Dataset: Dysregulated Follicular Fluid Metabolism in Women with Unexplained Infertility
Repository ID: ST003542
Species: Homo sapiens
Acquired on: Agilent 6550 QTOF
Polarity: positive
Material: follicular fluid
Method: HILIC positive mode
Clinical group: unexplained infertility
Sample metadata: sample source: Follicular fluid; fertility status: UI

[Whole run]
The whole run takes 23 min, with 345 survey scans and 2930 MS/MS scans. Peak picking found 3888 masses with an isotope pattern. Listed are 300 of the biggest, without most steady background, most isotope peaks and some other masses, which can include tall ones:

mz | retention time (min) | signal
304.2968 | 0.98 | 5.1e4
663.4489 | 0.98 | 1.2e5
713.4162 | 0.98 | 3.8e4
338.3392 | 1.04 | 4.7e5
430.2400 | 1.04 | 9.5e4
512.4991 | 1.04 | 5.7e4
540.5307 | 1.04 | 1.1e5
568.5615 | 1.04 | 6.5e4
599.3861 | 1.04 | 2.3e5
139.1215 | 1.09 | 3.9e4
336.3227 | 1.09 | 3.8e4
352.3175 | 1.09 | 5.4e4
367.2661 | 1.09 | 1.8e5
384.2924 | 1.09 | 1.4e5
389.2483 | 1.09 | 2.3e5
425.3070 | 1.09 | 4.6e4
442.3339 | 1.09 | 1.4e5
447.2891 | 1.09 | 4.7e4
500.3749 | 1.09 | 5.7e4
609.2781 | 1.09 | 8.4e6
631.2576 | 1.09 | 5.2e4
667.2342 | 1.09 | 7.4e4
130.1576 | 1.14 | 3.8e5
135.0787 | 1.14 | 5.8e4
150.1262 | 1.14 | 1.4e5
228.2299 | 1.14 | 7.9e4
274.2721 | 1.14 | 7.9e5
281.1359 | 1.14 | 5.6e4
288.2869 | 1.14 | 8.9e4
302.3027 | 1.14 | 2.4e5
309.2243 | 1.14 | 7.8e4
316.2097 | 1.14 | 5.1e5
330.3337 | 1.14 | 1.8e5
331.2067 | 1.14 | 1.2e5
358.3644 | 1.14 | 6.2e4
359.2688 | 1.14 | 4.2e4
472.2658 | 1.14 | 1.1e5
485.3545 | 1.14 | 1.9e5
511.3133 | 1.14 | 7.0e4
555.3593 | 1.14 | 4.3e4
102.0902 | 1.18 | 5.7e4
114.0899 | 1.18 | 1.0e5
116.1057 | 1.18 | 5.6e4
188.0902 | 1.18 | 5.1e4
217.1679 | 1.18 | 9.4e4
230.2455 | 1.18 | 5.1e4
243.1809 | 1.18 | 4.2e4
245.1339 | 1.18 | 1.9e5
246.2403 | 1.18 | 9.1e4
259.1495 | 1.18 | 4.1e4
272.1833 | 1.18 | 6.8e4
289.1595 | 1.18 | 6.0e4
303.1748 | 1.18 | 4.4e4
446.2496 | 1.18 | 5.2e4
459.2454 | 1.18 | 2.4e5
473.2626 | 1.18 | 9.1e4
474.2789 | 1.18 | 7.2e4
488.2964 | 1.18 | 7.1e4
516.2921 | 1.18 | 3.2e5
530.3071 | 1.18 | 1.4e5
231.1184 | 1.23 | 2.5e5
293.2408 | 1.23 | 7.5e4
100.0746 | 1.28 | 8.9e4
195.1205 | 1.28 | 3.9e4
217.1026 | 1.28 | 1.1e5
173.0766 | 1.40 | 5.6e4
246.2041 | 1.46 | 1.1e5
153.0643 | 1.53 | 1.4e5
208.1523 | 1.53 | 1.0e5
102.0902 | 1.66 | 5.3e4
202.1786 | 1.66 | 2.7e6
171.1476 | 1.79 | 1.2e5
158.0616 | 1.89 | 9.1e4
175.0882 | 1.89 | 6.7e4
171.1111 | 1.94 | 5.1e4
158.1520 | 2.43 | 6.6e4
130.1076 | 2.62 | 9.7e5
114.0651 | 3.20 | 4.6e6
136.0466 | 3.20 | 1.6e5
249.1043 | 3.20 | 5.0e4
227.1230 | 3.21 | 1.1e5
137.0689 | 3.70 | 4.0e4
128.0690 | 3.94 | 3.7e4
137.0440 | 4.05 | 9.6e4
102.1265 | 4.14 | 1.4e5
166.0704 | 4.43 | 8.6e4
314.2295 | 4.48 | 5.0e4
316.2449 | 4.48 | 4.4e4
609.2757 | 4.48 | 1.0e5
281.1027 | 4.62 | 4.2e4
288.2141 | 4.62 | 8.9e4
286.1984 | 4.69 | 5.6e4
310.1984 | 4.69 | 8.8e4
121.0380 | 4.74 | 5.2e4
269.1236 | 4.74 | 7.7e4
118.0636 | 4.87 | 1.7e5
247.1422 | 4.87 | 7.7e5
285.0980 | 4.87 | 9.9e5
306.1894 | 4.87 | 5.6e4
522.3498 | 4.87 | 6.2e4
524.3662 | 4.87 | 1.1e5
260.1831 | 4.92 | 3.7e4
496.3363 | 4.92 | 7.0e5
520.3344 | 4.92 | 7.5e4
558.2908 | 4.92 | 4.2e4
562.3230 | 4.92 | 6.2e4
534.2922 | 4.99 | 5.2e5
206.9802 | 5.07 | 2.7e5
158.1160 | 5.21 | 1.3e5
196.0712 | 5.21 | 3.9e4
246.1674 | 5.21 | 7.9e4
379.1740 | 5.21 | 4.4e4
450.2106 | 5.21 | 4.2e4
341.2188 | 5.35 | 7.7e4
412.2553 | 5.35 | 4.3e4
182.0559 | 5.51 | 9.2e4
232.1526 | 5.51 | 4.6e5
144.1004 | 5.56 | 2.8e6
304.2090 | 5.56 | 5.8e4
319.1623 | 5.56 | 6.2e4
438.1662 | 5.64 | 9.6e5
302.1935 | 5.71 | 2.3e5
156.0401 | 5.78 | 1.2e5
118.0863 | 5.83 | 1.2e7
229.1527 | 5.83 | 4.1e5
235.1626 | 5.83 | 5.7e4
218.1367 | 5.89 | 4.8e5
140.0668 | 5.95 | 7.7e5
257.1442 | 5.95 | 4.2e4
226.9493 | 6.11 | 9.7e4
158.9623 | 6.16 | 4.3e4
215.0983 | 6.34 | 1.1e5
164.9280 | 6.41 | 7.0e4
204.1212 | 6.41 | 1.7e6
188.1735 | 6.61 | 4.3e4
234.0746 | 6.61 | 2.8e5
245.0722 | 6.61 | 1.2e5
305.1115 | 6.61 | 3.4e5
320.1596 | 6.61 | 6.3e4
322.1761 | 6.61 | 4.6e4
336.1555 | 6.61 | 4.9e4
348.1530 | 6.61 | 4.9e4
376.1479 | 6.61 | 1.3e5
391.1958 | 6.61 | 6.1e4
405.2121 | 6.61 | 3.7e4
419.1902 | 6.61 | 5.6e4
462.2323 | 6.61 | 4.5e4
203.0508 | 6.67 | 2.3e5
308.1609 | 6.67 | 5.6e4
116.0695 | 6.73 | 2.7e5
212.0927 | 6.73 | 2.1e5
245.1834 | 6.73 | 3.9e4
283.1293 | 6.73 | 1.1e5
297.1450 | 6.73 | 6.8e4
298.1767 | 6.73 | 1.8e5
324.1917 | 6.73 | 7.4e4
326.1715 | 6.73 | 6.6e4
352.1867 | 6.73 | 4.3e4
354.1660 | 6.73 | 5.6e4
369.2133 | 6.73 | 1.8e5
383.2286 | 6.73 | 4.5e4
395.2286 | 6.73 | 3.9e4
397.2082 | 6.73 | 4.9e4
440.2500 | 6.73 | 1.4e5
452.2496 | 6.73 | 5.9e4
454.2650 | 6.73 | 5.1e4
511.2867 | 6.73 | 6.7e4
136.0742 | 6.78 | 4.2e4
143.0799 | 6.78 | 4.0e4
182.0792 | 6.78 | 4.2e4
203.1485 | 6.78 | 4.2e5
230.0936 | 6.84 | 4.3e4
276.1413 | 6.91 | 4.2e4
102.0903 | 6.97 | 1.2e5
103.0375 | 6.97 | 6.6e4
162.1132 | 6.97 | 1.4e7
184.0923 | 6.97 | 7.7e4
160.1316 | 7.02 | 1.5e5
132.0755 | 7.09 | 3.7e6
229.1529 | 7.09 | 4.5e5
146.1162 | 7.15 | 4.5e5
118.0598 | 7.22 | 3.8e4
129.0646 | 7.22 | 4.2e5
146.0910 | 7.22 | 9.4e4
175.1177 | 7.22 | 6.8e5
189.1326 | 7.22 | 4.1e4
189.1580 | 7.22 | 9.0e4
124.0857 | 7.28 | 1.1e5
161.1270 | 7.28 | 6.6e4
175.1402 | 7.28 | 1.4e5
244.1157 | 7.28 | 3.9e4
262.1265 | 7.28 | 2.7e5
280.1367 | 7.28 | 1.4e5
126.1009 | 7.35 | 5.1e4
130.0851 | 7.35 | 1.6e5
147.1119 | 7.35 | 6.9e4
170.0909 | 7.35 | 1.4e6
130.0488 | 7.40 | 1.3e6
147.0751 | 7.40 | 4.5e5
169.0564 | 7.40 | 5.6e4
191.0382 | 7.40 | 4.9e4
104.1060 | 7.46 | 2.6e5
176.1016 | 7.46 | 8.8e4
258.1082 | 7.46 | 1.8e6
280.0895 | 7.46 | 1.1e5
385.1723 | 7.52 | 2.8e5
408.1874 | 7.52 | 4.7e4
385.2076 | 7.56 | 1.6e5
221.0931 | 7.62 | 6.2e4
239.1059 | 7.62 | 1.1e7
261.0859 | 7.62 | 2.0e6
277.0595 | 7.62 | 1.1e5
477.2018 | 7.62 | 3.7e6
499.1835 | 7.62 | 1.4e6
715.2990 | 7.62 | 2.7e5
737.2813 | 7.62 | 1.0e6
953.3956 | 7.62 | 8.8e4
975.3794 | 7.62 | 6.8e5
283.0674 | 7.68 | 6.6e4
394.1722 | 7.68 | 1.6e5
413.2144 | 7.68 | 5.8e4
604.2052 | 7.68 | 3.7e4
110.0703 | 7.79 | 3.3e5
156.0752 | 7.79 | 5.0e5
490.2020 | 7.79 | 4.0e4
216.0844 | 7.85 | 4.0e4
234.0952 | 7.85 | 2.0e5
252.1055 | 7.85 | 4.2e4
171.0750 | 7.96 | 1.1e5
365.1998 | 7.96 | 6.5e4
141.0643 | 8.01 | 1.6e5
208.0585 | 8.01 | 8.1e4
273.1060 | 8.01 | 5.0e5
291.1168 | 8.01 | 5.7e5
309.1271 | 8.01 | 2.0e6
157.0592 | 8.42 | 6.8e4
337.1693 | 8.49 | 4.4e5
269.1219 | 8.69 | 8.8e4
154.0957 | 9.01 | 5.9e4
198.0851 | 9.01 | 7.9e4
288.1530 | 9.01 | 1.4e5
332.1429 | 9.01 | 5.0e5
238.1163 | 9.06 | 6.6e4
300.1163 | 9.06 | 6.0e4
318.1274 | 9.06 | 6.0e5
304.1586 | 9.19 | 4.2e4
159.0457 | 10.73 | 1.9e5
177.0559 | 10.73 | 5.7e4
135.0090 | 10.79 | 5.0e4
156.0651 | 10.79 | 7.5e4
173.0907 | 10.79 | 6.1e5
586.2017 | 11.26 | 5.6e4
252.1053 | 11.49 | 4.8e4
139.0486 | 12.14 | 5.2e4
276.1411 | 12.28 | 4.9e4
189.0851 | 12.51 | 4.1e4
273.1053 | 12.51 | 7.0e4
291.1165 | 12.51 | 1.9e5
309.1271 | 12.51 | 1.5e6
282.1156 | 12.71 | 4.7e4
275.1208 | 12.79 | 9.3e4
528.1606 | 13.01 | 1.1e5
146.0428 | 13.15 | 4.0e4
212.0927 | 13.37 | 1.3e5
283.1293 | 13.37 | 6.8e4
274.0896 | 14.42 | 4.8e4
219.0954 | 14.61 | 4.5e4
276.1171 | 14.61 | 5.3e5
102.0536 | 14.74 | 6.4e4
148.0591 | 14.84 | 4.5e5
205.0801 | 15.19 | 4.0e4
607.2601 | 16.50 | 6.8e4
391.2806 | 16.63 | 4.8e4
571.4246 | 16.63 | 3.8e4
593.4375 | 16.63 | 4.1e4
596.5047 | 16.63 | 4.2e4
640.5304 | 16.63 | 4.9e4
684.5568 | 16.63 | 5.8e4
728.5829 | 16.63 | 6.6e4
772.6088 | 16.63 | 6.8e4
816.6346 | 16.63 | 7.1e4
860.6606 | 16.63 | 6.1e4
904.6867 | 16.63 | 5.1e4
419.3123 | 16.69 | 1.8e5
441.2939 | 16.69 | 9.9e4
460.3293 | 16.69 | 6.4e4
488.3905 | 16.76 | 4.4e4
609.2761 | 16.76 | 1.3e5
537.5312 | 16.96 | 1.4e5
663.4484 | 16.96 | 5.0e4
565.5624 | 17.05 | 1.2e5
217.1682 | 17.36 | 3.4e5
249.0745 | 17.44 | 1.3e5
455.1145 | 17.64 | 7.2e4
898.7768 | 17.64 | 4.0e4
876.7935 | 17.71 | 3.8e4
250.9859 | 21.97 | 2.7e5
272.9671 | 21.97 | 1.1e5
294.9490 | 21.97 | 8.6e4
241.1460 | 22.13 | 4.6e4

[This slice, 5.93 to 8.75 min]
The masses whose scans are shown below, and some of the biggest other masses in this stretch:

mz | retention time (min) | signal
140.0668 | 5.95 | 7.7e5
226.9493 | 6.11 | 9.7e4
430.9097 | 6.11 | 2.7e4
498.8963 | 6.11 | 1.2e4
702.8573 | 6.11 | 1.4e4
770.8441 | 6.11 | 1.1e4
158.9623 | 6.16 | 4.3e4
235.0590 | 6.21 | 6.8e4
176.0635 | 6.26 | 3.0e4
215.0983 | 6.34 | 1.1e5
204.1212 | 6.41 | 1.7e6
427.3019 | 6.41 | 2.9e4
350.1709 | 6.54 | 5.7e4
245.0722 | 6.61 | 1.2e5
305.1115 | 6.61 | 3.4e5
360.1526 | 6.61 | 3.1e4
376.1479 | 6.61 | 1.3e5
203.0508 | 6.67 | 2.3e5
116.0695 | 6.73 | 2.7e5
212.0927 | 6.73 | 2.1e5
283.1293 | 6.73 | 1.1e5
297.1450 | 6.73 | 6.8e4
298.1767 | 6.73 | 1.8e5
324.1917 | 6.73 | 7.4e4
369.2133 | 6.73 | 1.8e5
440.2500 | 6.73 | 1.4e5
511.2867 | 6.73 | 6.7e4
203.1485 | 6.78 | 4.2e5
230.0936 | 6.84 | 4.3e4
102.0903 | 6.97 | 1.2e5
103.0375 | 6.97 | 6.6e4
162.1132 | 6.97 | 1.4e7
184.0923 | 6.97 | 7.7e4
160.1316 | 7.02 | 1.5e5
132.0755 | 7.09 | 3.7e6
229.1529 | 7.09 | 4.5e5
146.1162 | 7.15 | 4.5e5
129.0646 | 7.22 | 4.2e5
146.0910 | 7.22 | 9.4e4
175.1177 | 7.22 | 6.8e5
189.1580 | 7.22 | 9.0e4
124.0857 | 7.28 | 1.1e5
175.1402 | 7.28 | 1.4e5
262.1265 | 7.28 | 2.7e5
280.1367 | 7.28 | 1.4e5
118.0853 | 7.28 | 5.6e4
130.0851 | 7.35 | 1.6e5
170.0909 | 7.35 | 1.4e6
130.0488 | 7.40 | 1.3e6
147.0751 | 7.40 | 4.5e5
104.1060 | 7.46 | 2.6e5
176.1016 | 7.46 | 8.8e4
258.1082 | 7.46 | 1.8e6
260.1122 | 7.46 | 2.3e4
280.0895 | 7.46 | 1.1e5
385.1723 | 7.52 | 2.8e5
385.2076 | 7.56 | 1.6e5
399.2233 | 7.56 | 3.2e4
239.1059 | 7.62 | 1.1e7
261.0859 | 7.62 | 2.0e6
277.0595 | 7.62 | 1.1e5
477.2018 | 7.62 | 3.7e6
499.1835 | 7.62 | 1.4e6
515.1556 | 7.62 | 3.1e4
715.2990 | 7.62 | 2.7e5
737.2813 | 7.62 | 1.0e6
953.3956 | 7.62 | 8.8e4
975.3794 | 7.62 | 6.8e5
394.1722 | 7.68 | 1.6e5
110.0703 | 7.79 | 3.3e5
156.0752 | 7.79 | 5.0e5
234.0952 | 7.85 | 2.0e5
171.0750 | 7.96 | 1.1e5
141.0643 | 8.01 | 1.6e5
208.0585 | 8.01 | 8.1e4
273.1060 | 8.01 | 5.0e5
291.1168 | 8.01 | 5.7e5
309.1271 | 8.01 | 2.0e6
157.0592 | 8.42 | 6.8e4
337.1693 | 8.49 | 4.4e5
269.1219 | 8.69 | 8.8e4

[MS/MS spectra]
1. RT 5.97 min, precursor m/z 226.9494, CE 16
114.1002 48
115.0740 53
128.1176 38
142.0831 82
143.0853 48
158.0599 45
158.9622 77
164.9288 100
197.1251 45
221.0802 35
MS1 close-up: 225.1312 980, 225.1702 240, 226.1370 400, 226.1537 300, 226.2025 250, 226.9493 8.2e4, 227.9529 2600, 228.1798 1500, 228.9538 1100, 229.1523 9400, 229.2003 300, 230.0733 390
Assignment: Formula: undetermined. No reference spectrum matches.

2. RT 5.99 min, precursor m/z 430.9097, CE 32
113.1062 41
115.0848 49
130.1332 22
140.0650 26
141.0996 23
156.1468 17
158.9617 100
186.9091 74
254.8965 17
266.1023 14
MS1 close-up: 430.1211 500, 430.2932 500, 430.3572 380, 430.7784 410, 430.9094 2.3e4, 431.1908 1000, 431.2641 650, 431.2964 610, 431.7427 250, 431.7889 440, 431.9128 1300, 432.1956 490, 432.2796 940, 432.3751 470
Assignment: Fragments with one fitting formula: 130.1332 C6H16N3+, 115.0848 C5H11N2O+, 113.1062 C6H13N2+. Formula: undetermined. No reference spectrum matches.

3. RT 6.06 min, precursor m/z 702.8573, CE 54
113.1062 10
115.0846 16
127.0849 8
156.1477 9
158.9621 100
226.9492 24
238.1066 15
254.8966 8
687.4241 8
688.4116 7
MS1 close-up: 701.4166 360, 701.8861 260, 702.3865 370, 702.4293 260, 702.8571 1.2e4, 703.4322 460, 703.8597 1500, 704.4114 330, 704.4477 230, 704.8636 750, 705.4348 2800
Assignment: Fragments with one fitting formula: 156.1477 C8H18N3+, 113.1062 C6H13N2+. Formula: undetermined. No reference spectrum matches.

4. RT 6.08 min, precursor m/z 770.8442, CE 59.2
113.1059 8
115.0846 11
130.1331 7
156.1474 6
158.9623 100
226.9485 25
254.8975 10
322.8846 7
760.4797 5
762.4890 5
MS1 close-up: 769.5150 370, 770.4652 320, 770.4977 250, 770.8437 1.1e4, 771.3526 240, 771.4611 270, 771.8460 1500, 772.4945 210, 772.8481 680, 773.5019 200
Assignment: Fragments with one fitting formula: 156.1474 C8H18N3+, 130.1331 C6H16N3+, 113.1059 C6H13N2+. Formula: undetermined. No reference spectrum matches.

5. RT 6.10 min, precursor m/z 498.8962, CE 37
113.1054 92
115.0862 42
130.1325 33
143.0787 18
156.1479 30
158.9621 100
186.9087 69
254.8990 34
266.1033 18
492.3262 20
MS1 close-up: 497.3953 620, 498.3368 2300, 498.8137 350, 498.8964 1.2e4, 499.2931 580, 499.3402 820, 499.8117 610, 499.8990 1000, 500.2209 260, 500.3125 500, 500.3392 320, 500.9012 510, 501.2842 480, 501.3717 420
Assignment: Fragments with one fitting formula: 156.1479 C8H18N3+, 130.1325 C6H16N3+, 115.0862 C5H11N2O+. Formula: undetermined. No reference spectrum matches.

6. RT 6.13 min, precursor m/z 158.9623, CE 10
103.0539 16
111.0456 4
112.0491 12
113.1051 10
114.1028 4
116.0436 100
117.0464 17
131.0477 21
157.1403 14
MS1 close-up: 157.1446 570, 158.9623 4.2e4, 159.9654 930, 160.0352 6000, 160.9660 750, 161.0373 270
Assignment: Formula: undetermined. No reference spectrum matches.

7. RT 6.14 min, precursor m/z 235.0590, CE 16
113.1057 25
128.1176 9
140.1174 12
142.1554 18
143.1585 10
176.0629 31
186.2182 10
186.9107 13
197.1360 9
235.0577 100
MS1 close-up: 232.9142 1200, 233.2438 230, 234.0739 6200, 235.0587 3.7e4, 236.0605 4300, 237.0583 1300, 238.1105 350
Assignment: Formula: undetermined. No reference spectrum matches.

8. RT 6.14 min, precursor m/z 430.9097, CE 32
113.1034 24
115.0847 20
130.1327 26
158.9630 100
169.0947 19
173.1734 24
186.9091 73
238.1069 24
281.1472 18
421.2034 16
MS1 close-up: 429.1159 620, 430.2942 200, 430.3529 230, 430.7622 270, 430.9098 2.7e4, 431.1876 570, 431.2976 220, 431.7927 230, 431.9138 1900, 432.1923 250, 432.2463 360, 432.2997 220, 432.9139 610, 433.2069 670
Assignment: Fragments with one fitting formula: 130.1327 C6H16N3+, 115.0847 C5H11N2O+. Formula: undetermined. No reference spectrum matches.

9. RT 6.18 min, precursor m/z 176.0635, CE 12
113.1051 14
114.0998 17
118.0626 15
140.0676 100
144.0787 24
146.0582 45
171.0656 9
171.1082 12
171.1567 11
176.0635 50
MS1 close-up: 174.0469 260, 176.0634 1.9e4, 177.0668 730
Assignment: Formula: undetermined. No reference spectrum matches.

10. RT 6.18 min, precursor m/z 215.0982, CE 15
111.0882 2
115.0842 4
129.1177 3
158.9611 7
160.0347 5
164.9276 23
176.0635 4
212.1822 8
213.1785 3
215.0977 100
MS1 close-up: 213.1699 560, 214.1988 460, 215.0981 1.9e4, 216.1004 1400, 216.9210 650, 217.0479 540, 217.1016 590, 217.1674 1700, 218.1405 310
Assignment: Formula: undetermined. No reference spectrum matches.

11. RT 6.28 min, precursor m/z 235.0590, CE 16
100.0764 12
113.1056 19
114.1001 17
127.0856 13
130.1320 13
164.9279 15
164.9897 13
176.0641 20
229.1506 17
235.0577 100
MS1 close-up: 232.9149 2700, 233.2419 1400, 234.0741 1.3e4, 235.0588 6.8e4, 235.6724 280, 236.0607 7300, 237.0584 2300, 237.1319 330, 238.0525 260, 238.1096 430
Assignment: Formula: undetermined. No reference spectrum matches.

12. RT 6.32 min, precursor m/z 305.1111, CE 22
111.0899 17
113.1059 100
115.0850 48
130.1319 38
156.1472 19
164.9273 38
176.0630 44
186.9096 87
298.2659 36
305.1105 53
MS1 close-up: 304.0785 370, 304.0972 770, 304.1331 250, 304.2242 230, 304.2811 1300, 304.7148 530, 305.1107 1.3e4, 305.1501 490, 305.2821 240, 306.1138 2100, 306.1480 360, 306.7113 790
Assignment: Ion formula probably C10H22N2NaO5S+. Another ion of the same compound would help confirm this.

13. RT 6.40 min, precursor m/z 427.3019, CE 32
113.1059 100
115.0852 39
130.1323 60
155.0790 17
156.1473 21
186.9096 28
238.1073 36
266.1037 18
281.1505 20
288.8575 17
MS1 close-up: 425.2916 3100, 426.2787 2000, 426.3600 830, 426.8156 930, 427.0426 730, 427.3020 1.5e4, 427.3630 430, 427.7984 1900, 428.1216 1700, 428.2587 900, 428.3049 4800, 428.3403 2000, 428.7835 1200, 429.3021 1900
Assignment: Fragments with one fitting formula: 156.1473 C8H18N3+, 130.1323 C6H16N3+, 115.0852 C5H11N2O+, 113.1059 C6H13N2+. Formula: undetermined. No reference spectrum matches.

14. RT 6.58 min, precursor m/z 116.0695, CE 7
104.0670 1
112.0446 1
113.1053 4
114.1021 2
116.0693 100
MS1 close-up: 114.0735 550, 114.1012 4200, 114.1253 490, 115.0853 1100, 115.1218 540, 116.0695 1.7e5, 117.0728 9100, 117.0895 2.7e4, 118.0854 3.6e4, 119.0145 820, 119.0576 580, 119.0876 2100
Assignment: The ion is C5H10NO2+. This scan alone may not settle the call.

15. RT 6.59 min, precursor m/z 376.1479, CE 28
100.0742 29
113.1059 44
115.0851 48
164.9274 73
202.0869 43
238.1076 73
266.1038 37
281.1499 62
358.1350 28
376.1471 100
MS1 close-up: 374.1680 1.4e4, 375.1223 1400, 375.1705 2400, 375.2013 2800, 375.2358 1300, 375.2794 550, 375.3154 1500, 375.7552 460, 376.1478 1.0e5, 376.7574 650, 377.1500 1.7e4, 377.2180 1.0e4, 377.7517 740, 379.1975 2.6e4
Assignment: Fragments with one fitting formula: 115.0851 C5H11N2O+, 113.1059 C6H13N2+. Formula: undetermined. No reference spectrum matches.

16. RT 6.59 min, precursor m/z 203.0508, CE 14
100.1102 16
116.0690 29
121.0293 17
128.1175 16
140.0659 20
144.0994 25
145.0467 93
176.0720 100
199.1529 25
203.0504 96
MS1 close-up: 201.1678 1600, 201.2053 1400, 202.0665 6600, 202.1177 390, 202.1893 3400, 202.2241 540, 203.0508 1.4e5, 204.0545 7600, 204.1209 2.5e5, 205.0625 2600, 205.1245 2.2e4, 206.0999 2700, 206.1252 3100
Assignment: Formula: undetermined. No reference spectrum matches.

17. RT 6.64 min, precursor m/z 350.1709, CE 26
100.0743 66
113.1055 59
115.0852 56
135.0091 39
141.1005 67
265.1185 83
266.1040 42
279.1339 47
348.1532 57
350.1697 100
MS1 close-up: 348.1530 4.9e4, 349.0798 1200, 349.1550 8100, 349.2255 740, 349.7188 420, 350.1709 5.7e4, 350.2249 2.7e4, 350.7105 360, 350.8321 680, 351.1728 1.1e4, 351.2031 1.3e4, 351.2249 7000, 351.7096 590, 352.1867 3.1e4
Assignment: Fragments with one fitting formula: 115.0852 C5H11N2O+, 113.1055 C6H13N2+. Formula: undetermined. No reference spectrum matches.

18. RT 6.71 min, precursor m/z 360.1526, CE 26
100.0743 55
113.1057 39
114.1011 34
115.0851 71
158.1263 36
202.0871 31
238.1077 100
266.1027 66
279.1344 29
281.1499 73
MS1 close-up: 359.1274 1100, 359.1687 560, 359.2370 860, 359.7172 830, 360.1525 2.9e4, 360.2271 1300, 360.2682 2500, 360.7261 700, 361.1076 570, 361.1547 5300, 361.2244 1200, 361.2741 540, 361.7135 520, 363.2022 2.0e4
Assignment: Fragments with one fitting formula: 115.0851 C5H11N2O+, 114.1011 C5H12N3+, 113.1057 C6H13N2+. Formula: undetermined. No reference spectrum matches.

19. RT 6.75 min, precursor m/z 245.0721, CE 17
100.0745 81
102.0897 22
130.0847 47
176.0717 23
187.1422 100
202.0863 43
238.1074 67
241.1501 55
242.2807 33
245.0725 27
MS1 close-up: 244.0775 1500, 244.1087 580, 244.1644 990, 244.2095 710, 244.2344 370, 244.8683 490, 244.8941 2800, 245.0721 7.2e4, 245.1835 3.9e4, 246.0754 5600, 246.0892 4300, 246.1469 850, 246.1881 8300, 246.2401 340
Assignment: Formula: undetermined. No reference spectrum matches.

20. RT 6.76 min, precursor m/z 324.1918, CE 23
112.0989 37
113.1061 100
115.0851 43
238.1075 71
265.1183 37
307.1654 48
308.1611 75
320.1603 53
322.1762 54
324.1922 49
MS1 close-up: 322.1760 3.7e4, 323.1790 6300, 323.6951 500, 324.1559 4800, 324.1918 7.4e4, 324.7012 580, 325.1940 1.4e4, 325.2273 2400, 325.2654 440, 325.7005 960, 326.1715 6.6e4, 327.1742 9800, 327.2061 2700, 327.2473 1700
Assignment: Neutral losses: NH3 to 307.1654, C3H9N to 265.1183. Fragments with one fitting formula: 115.0851 C5H11N2O+, 113.1061 C6H13N2+. Ranked ion formulas (unconfirmed): C13H30N3O4S+ 0.47. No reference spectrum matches.

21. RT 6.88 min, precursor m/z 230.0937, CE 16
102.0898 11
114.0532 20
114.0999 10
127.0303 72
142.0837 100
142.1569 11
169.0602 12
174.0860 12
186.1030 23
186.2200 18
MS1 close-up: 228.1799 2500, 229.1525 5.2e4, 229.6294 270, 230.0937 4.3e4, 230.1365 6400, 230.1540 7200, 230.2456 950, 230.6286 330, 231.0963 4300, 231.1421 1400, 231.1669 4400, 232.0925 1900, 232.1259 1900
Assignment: Neutral losses: CO2 to 186.1030. Fragments with one fitting formula: 114.0532 C5H8NO2+. Formula: undetermined. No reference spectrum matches.

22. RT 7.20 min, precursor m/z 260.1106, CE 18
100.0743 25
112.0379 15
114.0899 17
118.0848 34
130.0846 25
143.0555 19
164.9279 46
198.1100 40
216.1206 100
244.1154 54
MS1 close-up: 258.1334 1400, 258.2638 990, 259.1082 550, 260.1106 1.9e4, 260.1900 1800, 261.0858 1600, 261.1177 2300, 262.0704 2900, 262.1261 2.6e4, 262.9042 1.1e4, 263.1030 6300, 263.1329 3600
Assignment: The ion is C11H18NO6+. Estimated probability 0.93. Class: Carboxylic acids and derivatives.
Fragment ions:
- m/z 216.1206 C10H18NO4+ (loss of CO2)
- m/z 198.1100 C10H16NO3+ (loss of CH2O3)
- m/z 130.0846 C6H12NO2+ (loss of C5H6O4)
- m/z 118.0848 C5H12NO2+ (loss of C6H6O4)
- m/z 114.0899 C6H12NO+ (loss of C5H6O5)
- m/z 112.0379 C5H6NO2+ (loss of C6H12O4)
- m/z 100.0743 C5H10NO+ (loss of C6H8O5)

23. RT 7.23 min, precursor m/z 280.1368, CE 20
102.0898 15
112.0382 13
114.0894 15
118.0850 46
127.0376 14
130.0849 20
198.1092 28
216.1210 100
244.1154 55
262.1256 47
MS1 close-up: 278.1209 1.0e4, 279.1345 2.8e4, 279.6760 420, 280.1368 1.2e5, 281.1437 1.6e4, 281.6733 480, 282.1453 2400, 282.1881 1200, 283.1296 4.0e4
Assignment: C11H22NO7+; most likely C11H21NO7 as [M+H]+. No structure assigned. Estimated probability 0.93. Class: Carboxylic acids and derivatives.
Fragment ions:
- m/z 262.1256 C11H20NO6+ (loss of H2O)
- m/z 244.1154 C11H18NO5+ (loss of 2 H2O)
- m/z 216.1210 C10H18NO4+ (loss of CH2O2 + H2O)
- m/z 130.0849 C6H12NO2+ (loss of C5H10O5)
- m/z 127.0376 C6H7O3+
- m/z 118.0850 C5H12NO2+ (loss of C6H10O5)
- m/z 114.0894 C6H12NO+ (loss of C5H10O6)
- m/z 112.0382 C5H6NO2+
- m/z 102.0898 C5H12NO+ (loss of C6H10O6)
Structure candidates for C11H21NO7 [M+H]+, most likely first:
- 0.10 CC(C)C(NCC(=O)C(O)C(O)C(O)CO)C(=O)O
- 0.08 N-(1-Deoxy-1-fructosyl)valine, CC(C)C(NCC1(O)OC(CO)C(O)C1O)C(=O)O
- 0.03 N-(1-deoxy-fructopyranos-1-yl)-valine betaine, CC(C)C(NCC1(O)OCC(O)C(O)C1O)C(=O)O
- 0.79 other

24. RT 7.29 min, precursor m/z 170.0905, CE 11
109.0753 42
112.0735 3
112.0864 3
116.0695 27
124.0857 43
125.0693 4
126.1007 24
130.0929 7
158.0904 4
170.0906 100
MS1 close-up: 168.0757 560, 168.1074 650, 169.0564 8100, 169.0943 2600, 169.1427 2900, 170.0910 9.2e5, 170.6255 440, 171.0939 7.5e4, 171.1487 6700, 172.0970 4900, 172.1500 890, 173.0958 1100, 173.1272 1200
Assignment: C7H12N3O2+; most likely C7H11N3O2 as [M+H]+. No structure assigned. Estimated probability 0.96.
Fragment ions:
- m/z 170.0906 precursor
- m/z 126.1007 C6H12N3+ (loss of CO2)
- m/z 125.0693 C6H9N2O+ (loss of CH3NO)
- m/z 124.0857 C6H10N3+ (loss of CH2O2)
- m/z 116.0695 C5H10NO2+ (loss of C2H2N2)
- m/z 112.0864 C5H10N3+ (loss of C2H2O2)
- m/z 109.0753 C6H9N2+ (loss of CH3NO2)
Structure candidates, most likely first:
- 0.07 1-Methyl-L-histidine, Cn1cnc(CC(N)C(=O)O)c1 as [M+H]+
- 0.04 3-methylhistidine, C[n+]1c[nH]cc1CC(N)C(=O)O as [M+H]+
- 0.89 other

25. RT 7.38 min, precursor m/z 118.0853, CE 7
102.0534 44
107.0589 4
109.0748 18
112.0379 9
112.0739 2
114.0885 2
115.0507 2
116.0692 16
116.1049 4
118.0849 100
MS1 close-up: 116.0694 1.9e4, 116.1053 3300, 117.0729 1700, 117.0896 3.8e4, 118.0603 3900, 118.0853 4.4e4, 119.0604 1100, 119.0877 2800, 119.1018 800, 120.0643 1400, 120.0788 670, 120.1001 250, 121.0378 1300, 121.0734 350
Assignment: The ion is C5H12NO2+. Estimated probability 0.99.
Fragment ions:
- m/z 118.0849 precursor
- m/z 102.0534 C4H8NO2+ (loss of CH4)

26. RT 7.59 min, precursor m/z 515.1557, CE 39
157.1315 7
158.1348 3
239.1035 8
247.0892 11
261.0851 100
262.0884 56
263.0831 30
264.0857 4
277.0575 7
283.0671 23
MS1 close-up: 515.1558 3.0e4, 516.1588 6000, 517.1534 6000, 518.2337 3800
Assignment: The ion is C16H36KN4O8S2+. Another ion of the same compound would help confirm this. Estimated probability 0.97.
Fragment ions:
- m/z 262.0884 C14H16NO2S+
- m/z 157.1315 C8H17N2O+

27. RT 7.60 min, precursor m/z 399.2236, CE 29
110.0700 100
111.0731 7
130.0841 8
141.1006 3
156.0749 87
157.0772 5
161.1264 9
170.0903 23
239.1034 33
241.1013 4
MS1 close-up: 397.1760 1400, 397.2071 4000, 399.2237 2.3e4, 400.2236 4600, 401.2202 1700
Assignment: Fragments with one fitting formula: 170.0903 C7H12N3O2+, 156.0749 C6H10N3O2+, 110.0700 C5H8N3+. Possible markers: 110.0700 (histidine immonium). Formula: undetermined. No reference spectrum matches.

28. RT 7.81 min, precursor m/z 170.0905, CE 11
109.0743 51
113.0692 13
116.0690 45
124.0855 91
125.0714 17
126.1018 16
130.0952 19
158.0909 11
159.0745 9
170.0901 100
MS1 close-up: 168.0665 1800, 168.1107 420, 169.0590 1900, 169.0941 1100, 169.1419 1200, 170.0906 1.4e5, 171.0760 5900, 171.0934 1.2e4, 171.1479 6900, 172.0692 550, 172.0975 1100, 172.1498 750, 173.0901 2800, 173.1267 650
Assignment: C7H12N3O2+; most likely C7H11N3O2 as [M+H]+. No structure assigned. Estimated probability 0.94.
Fragment ions:
- m/z 170.0901 precursor
- m/z 126.1018 C6H12N3+ (loss of CO2)
- m/z 124.0855 C6H10N3+ (loss of CH2O2)
- m/z 116.0690 C5H10NO2+ (loss of C2H2N2)
- m/z 113.0692 C5H9N2O+ (loss of C2H3NO)
- m/z 109.0743 C6H9N2+ (loss of CH3NO2)
Structure candidates, most likely first:
- 0.07 1-Methyl-L-histidine, Cn1cnc(CC(N)C(=O)O)c1 as [M+H]+
- 0.04 3-methylhistidine, C[n+]1c[nH]cc1CC(N)C(=O)O as [M+H]+
- 0.89 other

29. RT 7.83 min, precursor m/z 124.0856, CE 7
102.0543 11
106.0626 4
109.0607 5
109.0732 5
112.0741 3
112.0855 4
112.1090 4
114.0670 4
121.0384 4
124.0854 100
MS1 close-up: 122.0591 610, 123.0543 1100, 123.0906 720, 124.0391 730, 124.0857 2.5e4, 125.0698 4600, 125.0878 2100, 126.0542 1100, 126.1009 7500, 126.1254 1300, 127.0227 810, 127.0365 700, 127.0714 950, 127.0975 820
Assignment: This mass peaks at the same time as that of scan 24, whose fragments include this mass, so it may be a piece broken off in the ion source. Without that clue: The ion is C6H10N3+. Possibly formed in the source.

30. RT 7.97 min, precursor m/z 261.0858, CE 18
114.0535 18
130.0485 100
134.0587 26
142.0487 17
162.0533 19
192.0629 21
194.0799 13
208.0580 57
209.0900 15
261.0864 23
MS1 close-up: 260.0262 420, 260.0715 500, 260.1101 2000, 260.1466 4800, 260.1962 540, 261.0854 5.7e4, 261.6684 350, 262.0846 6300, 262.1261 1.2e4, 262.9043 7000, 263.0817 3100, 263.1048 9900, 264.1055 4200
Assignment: [M+Na]+ of C8H18N2O4S; best candidate, uncertain: 4-(2-Hydroxyethyl)-1-piperazineethanesulfonic acid, O=S(=O)(O)CCN1CCN(CCO)CC1. Another ion of the same compound would help confirm this. Estimated probability 0.55.
Fragment ions:
- m/z 261.0864 precursor
- m/z 142.0487 C6H8NO3+
- m/z 134.0587 C8H8NO+
- m/z 130.0485 C5H8NO3+
- m/z 114.0535 C5H8NO2+

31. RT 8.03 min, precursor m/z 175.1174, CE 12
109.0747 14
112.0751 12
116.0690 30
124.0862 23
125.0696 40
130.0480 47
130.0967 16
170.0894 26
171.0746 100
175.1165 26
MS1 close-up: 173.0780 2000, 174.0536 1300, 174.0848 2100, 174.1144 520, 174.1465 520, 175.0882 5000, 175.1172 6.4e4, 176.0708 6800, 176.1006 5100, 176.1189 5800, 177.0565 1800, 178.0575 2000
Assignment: C6H15N4O2+; most likely C6H14N4O2 as [M+H]+. No structure assigned.

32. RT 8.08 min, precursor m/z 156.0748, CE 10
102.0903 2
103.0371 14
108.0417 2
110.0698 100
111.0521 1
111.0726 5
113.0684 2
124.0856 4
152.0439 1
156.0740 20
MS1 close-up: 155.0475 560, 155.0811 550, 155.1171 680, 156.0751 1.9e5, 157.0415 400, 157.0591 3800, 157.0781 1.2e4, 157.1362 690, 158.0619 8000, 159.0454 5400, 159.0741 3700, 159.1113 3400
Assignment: Likely histidine, NC(Cc1c[nH]cn1)C(=O)O (C6H9N3O2, [M+H]+). Estimated probability 0.81. Class: Carboxylic acids and derivatives.
Fragment ions:
- m/z 156.0740 precursor
- m/z 110.0698 C5H8N3+ histidine immonium
Structure candidates for C6H9N3O2 [M+H]+, most likely first:
- 0.81 histidine, NC(Cc1c[nH]cn1)C(=O)O
- 0.19 other

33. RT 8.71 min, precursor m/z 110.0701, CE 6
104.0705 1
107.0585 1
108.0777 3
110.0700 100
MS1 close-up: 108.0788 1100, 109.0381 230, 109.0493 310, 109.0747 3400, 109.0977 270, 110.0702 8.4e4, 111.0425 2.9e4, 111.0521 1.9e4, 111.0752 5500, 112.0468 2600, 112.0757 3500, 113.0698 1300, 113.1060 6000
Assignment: This mass peaks at the same time as that of scan 32, whose fragments include this mass, so it may be a piece broken off in the ion source. From this scan alone: Ion formula probably C5H8N3+.

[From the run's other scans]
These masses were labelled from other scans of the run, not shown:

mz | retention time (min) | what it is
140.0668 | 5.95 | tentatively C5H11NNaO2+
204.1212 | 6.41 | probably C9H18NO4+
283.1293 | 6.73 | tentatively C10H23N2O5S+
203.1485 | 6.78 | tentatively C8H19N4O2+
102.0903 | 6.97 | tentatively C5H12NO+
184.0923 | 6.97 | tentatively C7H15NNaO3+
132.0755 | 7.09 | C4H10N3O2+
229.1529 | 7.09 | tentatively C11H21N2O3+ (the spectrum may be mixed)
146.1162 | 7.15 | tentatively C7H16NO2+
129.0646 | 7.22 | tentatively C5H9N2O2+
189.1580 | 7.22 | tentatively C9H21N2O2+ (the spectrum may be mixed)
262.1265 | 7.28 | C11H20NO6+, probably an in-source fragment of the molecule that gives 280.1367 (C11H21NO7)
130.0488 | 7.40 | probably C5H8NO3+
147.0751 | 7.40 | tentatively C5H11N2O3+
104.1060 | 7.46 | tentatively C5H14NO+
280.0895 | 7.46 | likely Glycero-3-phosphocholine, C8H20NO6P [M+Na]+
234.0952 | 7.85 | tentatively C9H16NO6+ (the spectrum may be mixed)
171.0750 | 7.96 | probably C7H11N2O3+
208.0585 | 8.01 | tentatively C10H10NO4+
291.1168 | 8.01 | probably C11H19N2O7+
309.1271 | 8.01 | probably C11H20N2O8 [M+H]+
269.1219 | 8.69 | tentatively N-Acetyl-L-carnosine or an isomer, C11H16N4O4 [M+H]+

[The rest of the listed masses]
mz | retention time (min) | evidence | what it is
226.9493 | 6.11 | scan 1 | unassigned
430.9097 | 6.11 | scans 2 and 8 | unassigned
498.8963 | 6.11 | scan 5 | unassigned
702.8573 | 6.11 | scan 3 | unassigned
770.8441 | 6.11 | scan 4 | unassigned
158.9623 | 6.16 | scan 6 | unassigned
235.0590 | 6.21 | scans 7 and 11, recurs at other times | unassigned (perhaps background, or a peak's tail)
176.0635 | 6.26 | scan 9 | unassigned
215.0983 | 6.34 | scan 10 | unassigned
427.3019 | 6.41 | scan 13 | unassigned
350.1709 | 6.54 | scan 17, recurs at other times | unassigned (perhaps background, or a peak's tail)
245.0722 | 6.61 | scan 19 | unassigned
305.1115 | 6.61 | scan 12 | tentatively C10H22N2NaO5S+
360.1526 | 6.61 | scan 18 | unassigned
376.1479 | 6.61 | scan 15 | unassigned
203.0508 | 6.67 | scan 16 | unassigned
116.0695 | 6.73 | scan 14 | probably C5H10NO2+
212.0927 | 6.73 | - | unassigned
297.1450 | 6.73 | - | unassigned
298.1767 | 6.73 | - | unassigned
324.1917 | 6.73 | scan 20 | unassigned
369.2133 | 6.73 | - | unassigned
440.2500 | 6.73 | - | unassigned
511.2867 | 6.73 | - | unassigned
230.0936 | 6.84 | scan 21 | unassigned
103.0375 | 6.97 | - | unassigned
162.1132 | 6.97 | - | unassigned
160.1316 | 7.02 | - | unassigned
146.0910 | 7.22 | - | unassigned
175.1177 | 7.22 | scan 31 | probably C6H14N4O2 [M+H]+
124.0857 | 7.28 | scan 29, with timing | C6H10N3+, probably an in-source fragment of the molecule that gives 170.0909 (C7H11N3O2)
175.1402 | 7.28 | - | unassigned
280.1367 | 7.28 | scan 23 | probably C11H21NO7 [M+H]+
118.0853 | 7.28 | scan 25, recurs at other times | C5H12NO2+ (perhaps background, or a peak's tail)
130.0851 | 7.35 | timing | probably an in-source fragment of the molecule that gives 280.1367 (C11H21NO7)
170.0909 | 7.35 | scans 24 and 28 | probably C7H11N3O2 [M+H]+
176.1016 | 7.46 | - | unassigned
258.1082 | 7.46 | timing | probably [M+H]+ of the molecule that gives 280.0895 (likely Glycero-3-phosphocholine)
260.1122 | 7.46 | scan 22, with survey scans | probably an isotope peak of 258.1082, and not the ion that its scan alone suggests
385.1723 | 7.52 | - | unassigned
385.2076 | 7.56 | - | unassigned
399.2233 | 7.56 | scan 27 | unassigned
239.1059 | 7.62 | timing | probably [M+H]+ of the molecule that gives 261.0859 (C8H18N2O4S), usually a lab contaminant
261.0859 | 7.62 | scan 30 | tentatively 4-(2-Hydroxyethyl)-1-piperazineethanesulfonic acid, C8H18N2O4S [M+Na]+, usually a lab contaminant
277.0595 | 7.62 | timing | probably [M+K]+ of the molecule that gives 261.0859 (C8H18N2O4S), usually a lab contaminant
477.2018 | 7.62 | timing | probably [2M+H]+ of the molecule that gives 261.0859 (C8H18N2O4S), usually a lab contaminant
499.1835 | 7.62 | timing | probably [2M+Na]+ of the molecule that gives 261.0859 (C8H18N2O4S), usually a lab contaminant
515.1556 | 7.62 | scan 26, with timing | probably [2M+K]+ of the molecule that gives 261.0859 (C8H18N2O4S), usually a lab contaminant
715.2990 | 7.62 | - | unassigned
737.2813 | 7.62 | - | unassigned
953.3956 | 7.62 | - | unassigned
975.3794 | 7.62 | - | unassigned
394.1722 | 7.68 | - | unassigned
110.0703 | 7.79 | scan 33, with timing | C5H8N3+, probably an in-source fragment of the molecule that gives 156.0752 (likely histidine)
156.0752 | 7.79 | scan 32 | likely histidine, C6H9N3O2 [M+H]+
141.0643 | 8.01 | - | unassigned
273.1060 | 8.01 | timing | probably [M+H-2H2O]+ of the molecule that gives 309.1271 (C11H20N2O8)
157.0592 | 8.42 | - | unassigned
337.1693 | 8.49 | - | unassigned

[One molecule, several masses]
- At 7.28 min, 3 masses probably come from one molecule, C11H21NO7: 280.1367 [M+H]+, 130.0851 fragment and 262.1265 fragment.
- At 7.35 min, 2 masses probably come from one molecule, C7H11N3O2: 170.0909 [M+H]+ and 124.0857 fragment.
- At 7.46 min, 2 masses probably come from one molecule, likely Glycero-3-phosphocholine (C8H20NO6P): 280.0895 [M+Na]+ and 258.1082 [M+H]+.
- At 7.62 min, 6 masses probably come from one molecule, tentatively 4-(2-Hydroxyethyl)-1-piperazineethanesulfonic acid (C8H18N2O4S), usually a lab contaminant: 261.0859 [M+Na]+, 239.1059 [M+H]+, 277.0595 [M+K]+, 477.2018 [2M+H]+, 499.1835 [2M+Na]+ and 515.1556 [2M+K]+.
- At 7.79 min, 2 masses probably come from one molecule, likely histidine (C6H9N3O2): 156.0752 [M+H]+ and 110.0703 fragment.
- At 8.01 min, 2 masses probably come from one molecule, C11H20N2O8: 309.1271 [M+H]+ and 273.1060 [M+H-2H2O]+.